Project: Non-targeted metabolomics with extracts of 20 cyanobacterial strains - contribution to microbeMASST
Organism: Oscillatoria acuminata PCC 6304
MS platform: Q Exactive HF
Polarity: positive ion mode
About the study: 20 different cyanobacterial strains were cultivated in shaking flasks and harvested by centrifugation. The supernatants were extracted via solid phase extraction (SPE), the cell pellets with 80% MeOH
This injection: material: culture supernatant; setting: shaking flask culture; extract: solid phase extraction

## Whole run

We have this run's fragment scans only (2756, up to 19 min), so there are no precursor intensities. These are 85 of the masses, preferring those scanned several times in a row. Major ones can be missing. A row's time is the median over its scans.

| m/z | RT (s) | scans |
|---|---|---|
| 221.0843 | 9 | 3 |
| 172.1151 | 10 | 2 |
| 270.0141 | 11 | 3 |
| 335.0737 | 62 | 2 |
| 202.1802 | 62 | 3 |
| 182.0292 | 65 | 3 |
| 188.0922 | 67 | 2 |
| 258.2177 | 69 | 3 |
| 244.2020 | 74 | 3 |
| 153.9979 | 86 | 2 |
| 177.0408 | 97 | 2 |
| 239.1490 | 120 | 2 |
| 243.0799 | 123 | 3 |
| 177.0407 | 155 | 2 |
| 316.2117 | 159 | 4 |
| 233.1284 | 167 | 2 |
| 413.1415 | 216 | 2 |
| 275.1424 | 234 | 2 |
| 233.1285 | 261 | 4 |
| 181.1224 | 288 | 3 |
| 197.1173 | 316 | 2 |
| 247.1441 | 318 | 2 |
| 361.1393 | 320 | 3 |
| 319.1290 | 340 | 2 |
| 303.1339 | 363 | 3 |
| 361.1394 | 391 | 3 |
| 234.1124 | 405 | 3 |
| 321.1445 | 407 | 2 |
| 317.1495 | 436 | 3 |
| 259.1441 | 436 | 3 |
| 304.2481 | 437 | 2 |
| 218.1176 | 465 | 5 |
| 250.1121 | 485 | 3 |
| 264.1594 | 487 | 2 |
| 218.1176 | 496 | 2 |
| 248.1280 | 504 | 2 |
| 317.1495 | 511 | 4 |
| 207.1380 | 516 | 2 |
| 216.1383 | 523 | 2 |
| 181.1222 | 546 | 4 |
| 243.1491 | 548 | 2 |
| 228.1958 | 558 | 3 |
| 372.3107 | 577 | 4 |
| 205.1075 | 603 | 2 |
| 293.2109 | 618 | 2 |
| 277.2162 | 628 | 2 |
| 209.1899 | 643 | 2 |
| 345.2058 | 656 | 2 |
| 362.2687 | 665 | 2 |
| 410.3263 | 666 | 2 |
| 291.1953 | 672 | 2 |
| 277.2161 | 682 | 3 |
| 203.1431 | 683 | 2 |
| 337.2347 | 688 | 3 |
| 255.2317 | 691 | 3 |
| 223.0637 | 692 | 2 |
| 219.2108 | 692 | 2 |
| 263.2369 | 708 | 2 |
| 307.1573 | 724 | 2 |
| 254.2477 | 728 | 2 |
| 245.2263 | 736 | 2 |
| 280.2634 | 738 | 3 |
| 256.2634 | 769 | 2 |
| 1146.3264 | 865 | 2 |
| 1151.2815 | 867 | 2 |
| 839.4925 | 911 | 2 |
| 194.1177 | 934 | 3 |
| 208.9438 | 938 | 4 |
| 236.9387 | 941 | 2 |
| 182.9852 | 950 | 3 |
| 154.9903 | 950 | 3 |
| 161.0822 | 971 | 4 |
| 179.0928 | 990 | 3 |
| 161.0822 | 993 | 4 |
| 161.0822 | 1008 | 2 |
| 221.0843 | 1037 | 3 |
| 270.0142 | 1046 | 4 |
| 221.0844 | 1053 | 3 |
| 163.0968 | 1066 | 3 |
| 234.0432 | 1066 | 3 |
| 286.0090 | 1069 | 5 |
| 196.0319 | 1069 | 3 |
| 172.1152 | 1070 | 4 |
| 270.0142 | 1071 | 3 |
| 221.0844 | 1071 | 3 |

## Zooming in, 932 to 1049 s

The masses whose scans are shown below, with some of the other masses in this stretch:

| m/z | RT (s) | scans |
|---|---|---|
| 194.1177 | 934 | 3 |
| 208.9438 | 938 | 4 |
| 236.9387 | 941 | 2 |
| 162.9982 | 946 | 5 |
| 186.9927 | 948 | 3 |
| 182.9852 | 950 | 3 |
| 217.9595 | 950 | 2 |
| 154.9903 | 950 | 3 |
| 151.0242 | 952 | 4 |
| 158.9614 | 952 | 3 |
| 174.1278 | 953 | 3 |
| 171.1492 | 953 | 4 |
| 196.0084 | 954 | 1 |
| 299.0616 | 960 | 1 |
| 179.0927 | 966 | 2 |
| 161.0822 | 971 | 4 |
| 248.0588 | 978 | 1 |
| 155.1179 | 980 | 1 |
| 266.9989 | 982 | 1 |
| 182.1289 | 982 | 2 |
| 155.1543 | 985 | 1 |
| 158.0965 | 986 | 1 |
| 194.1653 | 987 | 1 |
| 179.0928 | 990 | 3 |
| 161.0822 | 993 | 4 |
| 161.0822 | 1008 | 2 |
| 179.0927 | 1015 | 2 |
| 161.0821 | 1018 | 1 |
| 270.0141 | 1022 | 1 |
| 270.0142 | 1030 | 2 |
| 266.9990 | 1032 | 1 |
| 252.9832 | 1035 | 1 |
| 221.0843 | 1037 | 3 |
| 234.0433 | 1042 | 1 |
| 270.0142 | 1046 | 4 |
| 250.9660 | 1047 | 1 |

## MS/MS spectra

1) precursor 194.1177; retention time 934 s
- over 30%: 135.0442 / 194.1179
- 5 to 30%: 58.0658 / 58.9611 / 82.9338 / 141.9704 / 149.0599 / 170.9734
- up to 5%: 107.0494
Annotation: [M]+ of C11H16NO2; best candidate, uncertain: (4-carboxyphenyl)methyl-trimethylazanium, C[N+](C)(C)Cc1ccc(C(=O)O)cc1.
Chance of each structure for C11H16NO2 [M]+:
  (4-carboxyphenyl)methyl-trimethylazanium, C[N+](C)(C)Cc1ccc(C(=O)O)cc1 55%
  (3-carboxyphenyl)methyl-trimethylazanium, C[N+](C)(C)Cc1cccc(C(=O)O)c1 6%
  other 39%
Peak assignments:
  m/z 58.0658 C3H8N+
  m/z 107.0494 C7H7O+ loss of C4H9NO
  m/z 135.0442 C8H7O2+ loss of C3H9N
  m/z 149.0599 C9H9O2+ loss of C2H7N
  m/z 194.1179 C11H16NO2+ (precursor)

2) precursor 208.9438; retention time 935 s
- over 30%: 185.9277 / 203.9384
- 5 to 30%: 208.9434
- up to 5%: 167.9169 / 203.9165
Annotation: Reads as inorganic or metal-containing ion.

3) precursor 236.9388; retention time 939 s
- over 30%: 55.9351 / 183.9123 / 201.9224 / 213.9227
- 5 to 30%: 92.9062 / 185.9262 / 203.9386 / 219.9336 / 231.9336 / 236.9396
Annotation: Reads as inorganic or metal-containing ion.

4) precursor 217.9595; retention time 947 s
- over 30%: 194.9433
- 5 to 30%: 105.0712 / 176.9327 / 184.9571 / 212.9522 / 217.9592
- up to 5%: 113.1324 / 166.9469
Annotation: Reads as inorganic or metal-containing ion.

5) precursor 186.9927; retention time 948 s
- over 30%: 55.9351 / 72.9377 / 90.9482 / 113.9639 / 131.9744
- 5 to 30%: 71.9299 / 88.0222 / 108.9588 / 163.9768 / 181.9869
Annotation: Reads as inorganic or metal-containing ion.

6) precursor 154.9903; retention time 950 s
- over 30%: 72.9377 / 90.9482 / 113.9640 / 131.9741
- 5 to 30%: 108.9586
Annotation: Reads as inorganic or metal-containing ion.

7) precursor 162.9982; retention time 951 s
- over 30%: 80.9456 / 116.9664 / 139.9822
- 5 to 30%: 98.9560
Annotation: Reads as inorganic or metal-containing ion.

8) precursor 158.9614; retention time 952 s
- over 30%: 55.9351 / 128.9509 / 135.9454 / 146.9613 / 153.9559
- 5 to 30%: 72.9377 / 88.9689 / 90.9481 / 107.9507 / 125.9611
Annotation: Reads as salt cluster ion.

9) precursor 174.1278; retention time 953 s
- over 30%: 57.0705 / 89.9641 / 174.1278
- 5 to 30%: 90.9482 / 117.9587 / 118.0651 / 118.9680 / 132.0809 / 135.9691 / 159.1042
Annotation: Likely formula C12H15N ([M+H]+, ion C12H16N+).

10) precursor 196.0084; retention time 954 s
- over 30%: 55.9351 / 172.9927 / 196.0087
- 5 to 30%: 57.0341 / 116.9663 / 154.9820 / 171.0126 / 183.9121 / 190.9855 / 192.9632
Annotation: Reads as inorganic or metal-containing ion.

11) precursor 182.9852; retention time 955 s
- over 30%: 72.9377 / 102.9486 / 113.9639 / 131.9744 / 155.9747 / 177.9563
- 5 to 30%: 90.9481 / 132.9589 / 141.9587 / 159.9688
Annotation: Reads as inorganic or metal-containing ion.

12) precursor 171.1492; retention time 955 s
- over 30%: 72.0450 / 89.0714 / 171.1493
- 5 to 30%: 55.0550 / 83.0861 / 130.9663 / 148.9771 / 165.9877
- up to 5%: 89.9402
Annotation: [M+H]+ of C9H18N2O; best candidate, uncertain: 3-Cyclohexyl-1,1-dimethylurea, CN(C)C(=O)NC1CCCCC1.
Chance of each structure for C9H18N2O [M+H]+:
  3-Cyclohexyl-1,1-dimethylurea, CN(C)C(=O)NC1CCCCC1 55%
  other 45%
Peak assignments:
  m/z 55.0550 C4H7+
  m/z 72.0450 C3H6NO+ loss of C6H13N
  m/z 83.0861 C6H11+ loss of C3H8N2O
  m/z 89.0714 C3H9N2O+ loss of C6H10
  m/z 171.1493 C9H19N2O+ (precursor)

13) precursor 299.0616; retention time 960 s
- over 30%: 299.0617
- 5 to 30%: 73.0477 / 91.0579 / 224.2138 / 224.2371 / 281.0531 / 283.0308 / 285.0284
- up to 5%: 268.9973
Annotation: Reads as metal adduct ion.

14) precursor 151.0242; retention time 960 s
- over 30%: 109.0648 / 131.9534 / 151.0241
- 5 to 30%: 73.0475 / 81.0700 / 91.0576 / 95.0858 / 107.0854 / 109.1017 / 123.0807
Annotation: Not annotated.

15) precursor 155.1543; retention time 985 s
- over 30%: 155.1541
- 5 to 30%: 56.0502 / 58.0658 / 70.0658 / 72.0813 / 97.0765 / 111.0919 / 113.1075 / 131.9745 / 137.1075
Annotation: Likely formula C9H18N2 ([M+H]+, ion C9H19N2+).
Chance of each structure for C9H18N2 [M+H]+:
  2-ethyl-3-propyl-3,4-dihydro-2H-pyrrol-5-amine, CCCC1CC(N)=NC1CC 5%
  1,3-dipropyl-2H-imidazole, CCCN1C=CN(CCC)C1 4%
  2,5-dimethyl-1-prop-2-enylpiperazine, C=CCN1CC(C)NCC1C 4%
  other 87%
Peak assignments:
  m/z 56.0502 C3H6N+ loss of C6H13N
  m/z 58.0658 C3H8N+ loss of C6H11N
  m/z 70.0658 C4H8N+ loss of C5H11N
  m/z 72.0813 C4H10N+ loss of C5H9N
  m/z 97.0765 C5H9N2+ loss of C4H10
  m/z 111.0919 C6H11N2+ loss of C3H8
  m/z 113.1075 C6H13N2+ loss of C3H6
  m/z 155.1541 C9H19N2+ (precursor)

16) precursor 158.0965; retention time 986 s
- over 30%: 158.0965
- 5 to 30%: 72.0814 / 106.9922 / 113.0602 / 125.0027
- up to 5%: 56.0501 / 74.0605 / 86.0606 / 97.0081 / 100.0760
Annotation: Tentative composition C11H12N+. May be an in-source fragment.

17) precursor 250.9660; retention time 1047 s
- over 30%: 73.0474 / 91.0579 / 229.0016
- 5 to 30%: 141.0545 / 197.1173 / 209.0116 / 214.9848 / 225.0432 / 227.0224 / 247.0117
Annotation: Reads as metal adduct ion.

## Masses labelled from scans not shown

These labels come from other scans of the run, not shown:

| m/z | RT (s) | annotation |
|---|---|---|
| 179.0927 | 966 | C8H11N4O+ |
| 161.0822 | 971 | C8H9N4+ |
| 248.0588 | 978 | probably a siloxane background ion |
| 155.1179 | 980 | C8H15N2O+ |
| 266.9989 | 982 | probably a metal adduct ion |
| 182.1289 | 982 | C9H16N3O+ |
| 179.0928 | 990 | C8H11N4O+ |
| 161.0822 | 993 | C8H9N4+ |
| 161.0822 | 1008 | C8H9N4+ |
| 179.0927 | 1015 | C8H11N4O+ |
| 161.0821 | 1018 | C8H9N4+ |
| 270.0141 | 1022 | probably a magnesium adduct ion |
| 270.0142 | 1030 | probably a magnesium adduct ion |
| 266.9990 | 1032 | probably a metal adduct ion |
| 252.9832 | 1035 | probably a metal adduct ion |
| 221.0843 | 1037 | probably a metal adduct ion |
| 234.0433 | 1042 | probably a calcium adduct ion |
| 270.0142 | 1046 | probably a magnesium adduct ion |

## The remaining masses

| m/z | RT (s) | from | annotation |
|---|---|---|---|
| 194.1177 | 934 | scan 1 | tentatively (4-carboxyphenyl)methyl-trimethylazanium, C11H16NO2 [M]+, usually a lab contaminant |
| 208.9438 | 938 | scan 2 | probably an inorganic or metal-containing ion |
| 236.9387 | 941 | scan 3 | probably an inorganic or metal-containing ion |
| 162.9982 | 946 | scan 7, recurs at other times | probably an inorganic or metal-containing ion (perhaps background, or a peak's tail) |
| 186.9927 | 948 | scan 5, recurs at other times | probably an inorganic or metal-containing ion (perhaps background, or a peak's tail) |
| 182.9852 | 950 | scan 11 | probably an inorganic or metal-containing ion |
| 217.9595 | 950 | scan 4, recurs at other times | probably an inorganic or metal-containing ion (perhaps background, or a peak's tail) |
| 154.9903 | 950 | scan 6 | probably an inorganic or metal-containing ion |
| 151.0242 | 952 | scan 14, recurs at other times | unassigned (perhaps background, or a peak's tail) |
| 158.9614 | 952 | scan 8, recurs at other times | probably a salt cluster ion (perhaps background, or a peak's tail) |
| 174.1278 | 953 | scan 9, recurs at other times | probably C12H15N [M+H]+ (perhaps background, or a peak's tail) |
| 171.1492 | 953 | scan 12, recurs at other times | tentatively 3-Cyclohexyl-1,1-dimethylurea, C9H18N2O [M+H]+ (perhaps background, or a peak's tail) |
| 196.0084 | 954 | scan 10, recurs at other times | probably an inorganic or metal-containing ion (perhaps background, or a peak's tail) |
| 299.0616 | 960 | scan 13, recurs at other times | probably a metal adduct ion (perhaps background, or a peak's tail) |
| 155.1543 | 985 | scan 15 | probably C9H18N2 [M+H]+ |
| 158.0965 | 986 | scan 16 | tentatively C11H12N+ |
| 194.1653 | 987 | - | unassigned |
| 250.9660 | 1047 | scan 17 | probably a metal adduct ion |